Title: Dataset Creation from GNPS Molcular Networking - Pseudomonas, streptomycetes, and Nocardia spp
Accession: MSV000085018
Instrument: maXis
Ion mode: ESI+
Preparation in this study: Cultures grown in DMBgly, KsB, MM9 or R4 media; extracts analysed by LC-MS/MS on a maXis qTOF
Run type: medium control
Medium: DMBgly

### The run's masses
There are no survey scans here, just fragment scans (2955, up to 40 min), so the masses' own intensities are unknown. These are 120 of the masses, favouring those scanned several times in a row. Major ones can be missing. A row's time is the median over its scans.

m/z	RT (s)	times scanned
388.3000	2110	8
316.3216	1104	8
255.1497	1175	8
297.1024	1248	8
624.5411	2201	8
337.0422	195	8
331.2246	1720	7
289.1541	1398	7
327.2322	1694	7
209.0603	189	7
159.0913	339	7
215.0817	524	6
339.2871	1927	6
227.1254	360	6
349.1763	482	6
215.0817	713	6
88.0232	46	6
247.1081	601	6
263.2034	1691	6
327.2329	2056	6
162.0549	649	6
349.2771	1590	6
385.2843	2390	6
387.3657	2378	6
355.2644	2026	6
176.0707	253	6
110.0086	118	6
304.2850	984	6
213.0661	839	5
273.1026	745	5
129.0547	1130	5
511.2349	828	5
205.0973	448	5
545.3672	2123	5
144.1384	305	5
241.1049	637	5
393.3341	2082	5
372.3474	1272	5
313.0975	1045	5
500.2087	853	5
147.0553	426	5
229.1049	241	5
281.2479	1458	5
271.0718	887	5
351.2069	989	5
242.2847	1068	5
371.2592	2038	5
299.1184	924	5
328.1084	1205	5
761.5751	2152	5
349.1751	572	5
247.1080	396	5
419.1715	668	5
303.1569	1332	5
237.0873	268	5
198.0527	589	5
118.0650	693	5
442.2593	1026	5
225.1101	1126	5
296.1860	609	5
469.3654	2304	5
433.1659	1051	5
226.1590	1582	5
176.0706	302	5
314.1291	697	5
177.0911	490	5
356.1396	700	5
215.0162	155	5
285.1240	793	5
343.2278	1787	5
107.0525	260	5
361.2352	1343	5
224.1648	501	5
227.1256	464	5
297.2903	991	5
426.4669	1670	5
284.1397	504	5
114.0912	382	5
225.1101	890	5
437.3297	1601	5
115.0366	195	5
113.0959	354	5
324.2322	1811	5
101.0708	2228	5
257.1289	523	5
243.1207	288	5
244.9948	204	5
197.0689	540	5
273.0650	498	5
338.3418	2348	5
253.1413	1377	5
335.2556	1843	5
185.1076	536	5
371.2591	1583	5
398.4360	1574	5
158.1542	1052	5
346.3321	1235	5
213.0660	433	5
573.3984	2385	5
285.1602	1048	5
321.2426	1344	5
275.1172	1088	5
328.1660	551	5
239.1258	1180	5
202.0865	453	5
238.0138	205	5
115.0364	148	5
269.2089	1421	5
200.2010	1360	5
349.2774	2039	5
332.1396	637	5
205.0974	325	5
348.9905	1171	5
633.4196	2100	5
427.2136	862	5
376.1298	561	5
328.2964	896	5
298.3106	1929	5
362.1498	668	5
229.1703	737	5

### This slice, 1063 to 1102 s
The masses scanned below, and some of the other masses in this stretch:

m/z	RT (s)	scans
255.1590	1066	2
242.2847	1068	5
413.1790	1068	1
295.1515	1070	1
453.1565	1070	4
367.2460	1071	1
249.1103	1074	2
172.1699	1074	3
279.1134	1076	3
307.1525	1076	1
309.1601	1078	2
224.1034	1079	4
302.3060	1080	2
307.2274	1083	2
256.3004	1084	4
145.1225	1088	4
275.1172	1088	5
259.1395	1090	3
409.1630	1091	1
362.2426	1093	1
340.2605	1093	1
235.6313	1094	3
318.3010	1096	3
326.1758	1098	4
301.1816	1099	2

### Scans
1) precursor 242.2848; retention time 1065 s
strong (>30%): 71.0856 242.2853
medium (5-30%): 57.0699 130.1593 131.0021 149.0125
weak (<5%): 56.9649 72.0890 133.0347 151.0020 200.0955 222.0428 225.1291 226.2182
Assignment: Composition C16H36N+; not identified further. Likely class: Organonitrogen compounds.
Assigned peaks: 57.0699 = C4H9+; 71.0856 = C5H11+; 130.1593 = C8H20N+; 242.2853 = precursor

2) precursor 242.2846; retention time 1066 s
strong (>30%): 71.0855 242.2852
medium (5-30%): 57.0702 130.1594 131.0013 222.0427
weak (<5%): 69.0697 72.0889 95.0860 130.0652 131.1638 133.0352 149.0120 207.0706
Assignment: Composition C16H36N+; not identified further. Likely class: Organonitrogen compounds.
Assigned peaks: 57.0702 = C4H9+; 69.0697 = C5H9+; 71.0855 = C5H11+; 130.1594 = C8H20N+; 242.2852 = precursor

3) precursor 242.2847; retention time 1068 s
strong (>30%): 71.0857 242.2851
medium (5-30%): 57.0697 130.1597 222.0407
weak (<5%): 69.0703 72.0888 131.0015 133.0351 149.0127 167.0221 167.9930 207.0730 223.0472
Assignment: Composition C16H36N+; not identified further. Likely class: Organonitrogen compounds.
Assigned peaks: 57.0697 = C4H9+; 71.0857 = C5H11+; 130.1597 = C8H20N+; 242.2851 = precursor

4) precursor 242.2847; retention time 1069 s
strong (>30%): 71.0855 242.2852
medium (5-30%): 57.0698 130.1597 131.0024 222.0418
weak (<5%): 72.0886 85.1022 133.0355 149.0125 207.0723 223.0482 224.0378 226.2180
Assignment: Composition C16H36N+; not identified further. Likely class: Organonitrogen compounds.
Assigned peaks: 57.0698 = C4H9+; 71.0855 = C5H11+; 130.1597 = C8H20N+; 242.2852 = precursor

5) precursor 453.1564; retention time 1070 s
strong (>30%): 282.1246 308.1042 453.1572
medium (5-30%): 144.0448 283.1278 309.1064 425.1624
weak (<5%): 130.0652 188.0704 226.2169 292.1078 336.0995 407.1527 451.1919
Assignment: Tentative composition C26H21N4O4+.
Assigned peaks: 144.0448 = C9H6NO+; 188.0704 = C11H10NO2+; 282.1246 = C16H16N3O2+; 292.1078 = C17H14N3O2+; 308.1042 = C17H14N3O3+; 336.0995 = C18H14N3O4+; 425.1624 = C25H21N4O3+ (CO lost); 453.1572 = precursor

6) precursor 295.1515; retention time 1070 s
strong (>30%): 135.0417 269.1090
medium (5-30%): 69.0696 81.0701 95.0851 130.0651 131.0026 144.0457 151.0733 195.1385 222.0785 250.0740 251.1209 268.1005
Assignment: Low-mass fragments fit 130.0651 C9H8N+, 95.0851 C7H11+, 81.0701 C6H9+, 69.0696 C5H9+.

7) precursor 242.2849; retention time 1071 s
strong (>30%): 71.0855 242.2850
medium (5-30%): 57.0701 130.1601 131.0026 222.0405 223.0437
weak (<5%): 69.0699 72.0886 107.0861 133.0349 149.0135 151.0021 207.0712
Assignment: Composition C16H36N+; not identified further. Likely class: Organonitrogen compounds.
Assigned peaks: 57.0701 = C4H9+; 69.0699 = C5H9+; 71.0855 = C5H11+; 130.1601 = C8H20N+; 242.2850 = precursor

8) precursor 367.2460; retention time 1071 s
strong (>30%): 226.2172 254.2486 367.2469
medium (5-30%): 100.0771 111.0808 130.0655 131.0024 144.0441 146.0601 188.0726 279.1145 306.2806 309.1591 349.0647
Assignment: Low-mass fragments fit 130.0655 C9H8N+, 111.0808 C7H11O+.

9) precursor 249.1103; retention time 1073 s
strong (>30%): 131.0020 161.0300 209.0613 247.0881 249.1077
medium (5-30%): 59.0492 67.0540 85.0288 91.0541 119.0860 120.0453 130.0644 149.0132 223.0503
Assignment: Low-mass fragments fit 119.0860 C9H11+, 91.0541 C7H7+, 85.0288 C4H5O2+, 67.0540 C5H7+, 59.0492 C3H7O+.

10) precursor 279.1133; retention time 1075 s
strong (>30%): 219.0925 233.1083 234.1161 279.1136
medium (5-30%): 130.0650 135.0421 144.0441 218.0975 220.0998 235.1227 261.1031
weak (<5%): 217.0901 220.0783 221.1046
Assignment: Tentative composition C17H15N2O2+.
Assigned peaks: 130.0650 = C9H8N+; 144.0441 = C9H6NO+; 218.0975 = C16H12N+ (CH3NO2 lost); 219.0925 = C15H11N2+ (C2H4O2 lost); 220.0998 = C15H12N2+•; 233.1083 = C16H13N2+ (CH2O2 lost); 234.1161 = C16H14N2+•; 235.1227 = C16H15N2+ (CO2 lost); 261.1031 = C17H13N2O+ (H2O lost); 279.1136 = precursor

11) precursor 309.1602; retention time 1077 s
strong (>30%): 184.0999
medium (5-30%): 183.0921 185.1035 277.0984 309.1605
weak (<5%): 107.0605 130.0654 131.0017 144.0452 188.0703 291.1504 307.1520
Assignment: Likely formula C19H20N2O2 ([M+H]+, ion C19H21N2O2+).
Assigned peaks: 183.0921 = C12H11N2+; 184.0999 = C12H12N2+•; 309.1605 = precursor

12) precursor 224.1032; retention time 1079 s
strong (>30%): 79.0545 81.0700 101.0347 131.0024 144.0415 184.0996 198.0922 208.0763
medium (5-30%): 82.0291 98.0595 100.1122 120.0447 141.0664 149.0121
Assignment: Composition C10H14N3O3+; not identified further.
Assigned peaks: 79.0545 = C6H7+; 81.0700 = C6H9+; 82.0291 = C4H4NO+; 98.0595 = C5H8NO+; 101.0347 = C3H5N2O2+; 120.0447 = C7H6NO+; 141.0664 = C6H9N2O2+ (C4H5NO lost); 144.0415 = C4H6N3O3+ (C6H8 lost)

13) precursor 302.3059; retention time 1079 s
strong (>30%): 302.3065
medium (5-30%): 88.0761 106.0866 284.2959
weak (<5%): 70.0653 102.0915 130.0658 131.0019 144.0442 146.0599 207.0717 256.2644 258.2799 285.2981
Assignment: Composition C18H40NO2+; not identified further.
Assigned peaks: 256.2644 = C16H34NO+ (C2H6O lost); 258.2799 = C16H36NO+ (C2H4O lost); 284.2959 = C18H38NO+ (H2O lost); 302.3065 = precursor

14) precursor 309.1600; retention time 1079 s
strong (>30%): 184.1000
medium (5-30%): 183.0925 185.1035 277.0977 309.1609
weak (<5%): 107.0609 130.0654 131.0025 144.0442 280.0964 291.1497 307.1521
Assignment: Likely formula C19H20N2O2 ([M+H]+, ion C19H21N2O2+).
Assigned peaks: 144.0442 = C9H6NO+; 183.0925 = C12H11N2+; 184.1000 = C12H12N2+•; 309.1609 = precursor

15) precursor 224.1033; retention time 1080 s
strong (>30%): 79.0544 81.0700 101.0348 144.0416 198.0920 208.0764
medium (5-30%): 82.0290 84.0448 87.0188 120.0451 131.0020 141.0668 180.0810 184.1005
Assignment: Composition C10H14N3O3+; not identified further.
Assigned peaks: 79.0544 = C6H7+; 81.0700 = C6H9+; 82.0290 = C4H4NO+; 84.0448 = C4H6NO+; 87.0188 = C2H3N2O2+; 101.0348 = C3H5N2O2+; 120.0451 = C7H6NO+; 141.0668 = C6H9N2O2+ (C4H5NO lost); 144.0416 = C4H6N3O3+ (C6H8 lost)

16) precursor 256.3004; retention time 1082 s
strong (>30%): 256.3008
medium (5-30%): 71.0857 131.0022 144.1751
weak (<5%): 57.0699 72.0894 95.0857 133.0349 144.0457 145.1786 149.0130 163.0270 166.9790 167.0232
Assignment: Composition C17H38N+; not identified further. Likely class: Organonitrogen compounds.
Assigned peaks: 57.0699 = C4H9+; 71.0857 = C5H11+; 144.1751 = C9H22N+; 256.3008 = precursor

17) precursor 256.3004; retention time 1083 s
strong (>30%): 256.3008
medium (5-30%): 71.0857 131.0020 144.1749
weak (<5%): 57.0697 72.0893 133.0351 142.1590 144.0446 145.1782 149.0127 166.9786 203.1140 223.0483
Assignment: Composition C17H38N+; not identified further. Likely class: Organonitrogen compounds.
Assigned peaks: 57.0697 = C4H9+; 71.0857 = C5H11+; 142.1590 = C9H20N+; 144.1749 = C9H22N+; 256.3008 = precursor

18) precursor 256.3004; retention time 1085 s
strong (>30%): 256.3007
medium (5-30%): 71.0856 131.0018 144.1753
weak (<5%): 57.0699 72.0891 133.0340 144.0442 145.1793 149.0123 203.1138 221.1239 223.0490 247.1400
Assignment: Composition C17H38N+; not identified further. Likely class: Organonitrogen compounds.
Assigned peaks: 57.0699 = C4H9+; 71.0856 = C5H11+; 144.1753 = C9H22N+; 256.3007 = precursor

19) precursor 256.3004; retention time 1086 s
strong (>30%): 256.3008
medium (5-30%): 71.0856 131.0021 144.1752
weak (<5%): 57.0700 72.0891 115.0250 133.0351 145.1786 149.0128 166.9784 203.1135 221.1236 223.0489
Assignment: Composition C17H38N+; not identified further. Likely class: Organonitrogen compounds.
Assigned peaks: 57.0700 = C4H9+; 71.0856 = C5H11+; 144.1752 = C9H22N+; 256.3008 = precursor

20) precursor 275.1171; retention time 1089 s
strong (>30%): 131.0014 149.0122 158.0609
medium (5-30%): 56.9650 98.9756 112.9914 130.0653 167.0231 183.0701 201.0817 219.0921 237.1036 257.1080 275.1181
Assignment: Reads as calcium adduct ion (CaC12H22NO2Na+).

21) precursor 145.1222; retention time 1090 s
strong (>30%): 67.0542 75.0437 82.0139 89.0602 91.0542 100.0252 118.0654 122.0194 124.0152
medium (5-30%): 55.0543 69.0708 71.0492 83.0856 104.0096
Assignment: Likely formula C8H16O2 ([M+H]+, ion C8H17O2+). Some main peaks are unassigned, so the spectrum may be mixed.

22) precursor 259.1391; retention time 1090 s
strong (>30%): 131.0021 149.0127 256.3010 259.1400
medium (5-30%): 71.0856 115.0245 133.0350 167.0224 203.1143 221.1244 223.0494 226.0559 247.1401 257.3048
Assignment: Unknown.

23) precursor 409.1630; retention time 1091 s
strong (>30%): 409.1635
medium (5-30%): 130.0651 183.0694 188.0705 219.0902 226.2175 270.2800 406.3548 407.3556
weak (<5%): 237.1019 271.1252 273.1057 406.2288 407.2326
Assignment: Low-mass fragments fit 130.0651 C9H8N+.

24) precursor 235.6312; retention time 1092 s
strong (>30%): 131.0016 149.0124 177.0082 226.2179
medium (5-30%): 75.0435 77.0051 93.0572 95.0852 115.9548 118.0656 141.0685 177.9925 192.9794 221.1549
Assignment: Unassigned.

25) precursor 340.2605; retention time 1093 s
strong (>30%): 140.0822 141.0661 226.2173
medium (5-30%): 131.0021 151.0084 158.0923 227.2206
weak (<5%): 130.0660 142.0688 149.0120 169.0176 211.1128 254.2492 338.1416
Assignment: Low-mass fragments fit 158.0923 C6H12N3O2+, 141.0661 C6H9N2O2+, 140.0822 C6H10N3O+.

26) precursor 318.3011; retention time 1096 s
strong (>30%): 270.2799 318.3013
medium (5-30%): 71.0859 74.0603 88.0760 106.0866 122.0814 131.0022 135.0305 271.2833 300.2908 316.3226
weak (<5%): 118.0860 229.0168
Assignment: Tentative composition C18H40NO3+.
Assigned peaks: 71.0859 = C5H11+; 74.0603 = C3H8NO+; 88.0760 = C4H10NO+; 106.0866 = C4H12NO2+; 118.0860 = C5H12NO2+; 122.0814 = C4H12NO3+; 270.2799 = C17H36NO+ (CH4O2 lost); 300.2908 = C18H38NO2+ (H2O lost); 318.3013 = precursor

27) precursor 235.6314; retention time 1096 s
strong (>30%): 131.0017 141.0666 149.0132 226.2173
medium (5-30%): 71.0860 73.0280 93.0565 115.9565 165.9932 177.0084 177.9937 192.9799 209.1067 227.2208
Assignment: Unassigned.

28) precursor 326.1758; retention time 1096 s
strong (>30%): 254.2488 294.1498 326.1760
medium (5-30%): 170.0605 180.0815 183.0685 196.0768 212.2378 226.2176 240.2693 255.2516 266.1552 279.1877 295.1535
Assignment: Likely formula C20H23NO3 ([M+H]+, ion C20H24NO3+).
Assigned peaks: 170.0605 = C11H8NO+; 180.0815 = C13H10N+; 183.0685 = C12H9NO+•; 196.0768 = C13H10NO+; 266.1552 = C18H20NO+ (C2H4O2 lost); 294.1498 = C19H20NO2+ (CH4O lost); 326.1760 = precursor

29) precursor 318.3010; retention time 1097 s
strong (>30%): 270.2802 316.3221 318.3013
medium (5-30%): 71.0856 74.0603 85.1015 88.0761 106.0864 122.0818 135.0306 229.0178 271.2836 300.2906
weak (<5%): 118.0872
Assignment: Tentative composition C18H40NO3+.
Assigned peaks: 71.0856 = C5H11+; 74.0603 = C3H8NO+; 85.1015 = C6H13+; 88.0761 = C4H10NO+; 106.0864 = C4H12NO2+; 118.0872 = C5H12NO2+; 122.0818 = C4H12NO3+; 270.2802 = C17H36NO+ (CH4O2 lost); 300.2906 = C18H38NO2+ (H2O lost); 318.3013 = precursor

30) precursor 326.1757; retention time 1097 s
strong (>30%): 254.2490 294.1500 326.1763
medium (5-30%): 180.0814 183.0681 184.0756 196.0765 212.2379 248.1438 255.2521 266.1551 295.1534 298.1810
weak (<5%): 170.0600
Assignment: Likely formula C20H23NO3 ([M+H]+, ion C20H24NO3+).
Assigned peaks: 170.0600 = C11H8NO+; 180.0814 = C13H10N+; 183.0681 = C12H9NO+•; 184.0756 = C12H10NO+; 196.0765 = C13H10NO+; 248.1438 = C18H18N+ (C2H6O3 lost); 266.1551 = C18H20NO+ (C2H4O2 lost); 294.1500 = C19H20NO2+ (CH4O lost); 298.1810 = C19H24NO2+ (CO lost); 326.1763 = precursor

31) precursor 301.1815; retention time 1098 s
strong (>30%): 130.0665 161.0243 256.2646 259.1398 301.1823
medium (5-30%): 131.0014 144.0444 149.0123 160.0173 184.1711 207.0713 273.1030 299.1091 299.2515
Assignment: No confident match or formula.

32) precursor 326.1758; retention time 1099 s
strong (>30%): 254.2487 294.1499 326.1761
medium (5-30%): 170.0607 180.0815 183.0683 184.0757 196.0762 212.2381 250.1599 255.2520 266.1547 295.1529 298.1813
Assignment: Likely formula C20H23NO3 ([M+H]+, ion C20H24NO3+).
Assigned peaks: 170.0607 = C11H8NO+; 180.0815 = C13H10N+; 183.0683 = C12H9NO+•; 184.0757 = C12H10NO+; 196.0762 = C13H10NO+; 250.1599 = C18H20N+ (C2H4O3 lost); 266.1547 = C18H20NO+ (C2H4O2 lost); 294.1499 = C19H20NO2+ (CH4O lost); 298.1813 = C19H24NO2+ (CO lost); 326.1761 = precursor

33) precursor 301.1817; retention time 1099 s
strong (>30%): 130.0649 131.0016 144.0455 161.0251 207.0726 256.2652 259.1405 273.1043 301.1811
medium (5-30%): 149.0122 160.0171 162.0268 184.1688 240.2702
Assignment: No annotation.

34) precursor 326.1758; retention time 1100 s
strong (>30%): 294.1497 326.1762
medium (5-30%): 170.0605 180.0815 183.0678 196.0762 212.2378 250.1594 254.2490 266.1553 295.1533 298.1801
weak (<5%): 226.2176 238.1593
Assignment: Likely formula C20H23NO3 ([M+H]+, ion C20H24NO3+).
Assigned peaks: 170.0605 = C11H8NO+; 180.0815 = C13H10N+; 196.0762 = C13H10NO+; 238.1593 = C17H20N+ (C3H4O3 lost); 250.1594 = C18H20N+ (C2H4O3 lost); 266.1553 = C18H20NO+ (C2H4O2 lost); 294.1497 = C19H20NO2+ (CH4O lost); 298.1801 = C19H24NO2+ (CO lost); 326.1762 = precursor

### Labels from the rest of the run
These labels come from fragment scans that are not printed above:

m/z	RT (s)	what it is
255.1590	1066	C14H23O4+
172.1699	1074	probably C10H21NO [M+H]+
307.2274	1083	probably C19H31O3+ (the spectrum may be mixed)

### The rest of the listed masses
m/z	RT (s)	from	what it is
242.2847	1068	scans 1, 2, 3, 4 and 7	C16H36N+
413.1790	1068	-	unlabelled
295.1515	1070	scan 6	unlabelled
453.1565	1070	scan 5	tentatively C26H21N4O4+
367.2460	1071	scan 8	unlabelled
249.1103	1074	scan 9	unlabelled
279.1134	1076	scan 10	tentatively C17H15N2O2+
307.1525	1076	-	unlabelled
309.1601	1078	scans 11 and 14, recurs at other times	probably C19H20N2O2 [M+H]+ (perhaps background, or a peak's tail)
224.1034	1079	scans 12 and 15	C10H14N3O3+
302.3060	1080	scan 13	C18H40NO2+
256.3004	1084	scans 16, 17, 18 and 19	C17H38N+
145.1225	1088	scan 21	probably C8H16O2 [M+H]+ (the spectrum may be mixed)
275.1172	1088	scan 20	probably a calcium adduct ion
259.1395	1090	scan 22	unlabelled
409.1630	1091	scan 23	unlabelled
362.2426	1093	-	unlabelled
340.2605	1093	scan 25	unlabelled
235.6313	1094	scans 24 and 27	unlabelled
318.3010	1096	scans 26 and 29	tentatively C18H40NO3+
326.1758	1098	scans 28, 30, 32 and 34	probably C20H23NO3 [M+H]+
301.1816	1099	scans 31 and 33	unlabelled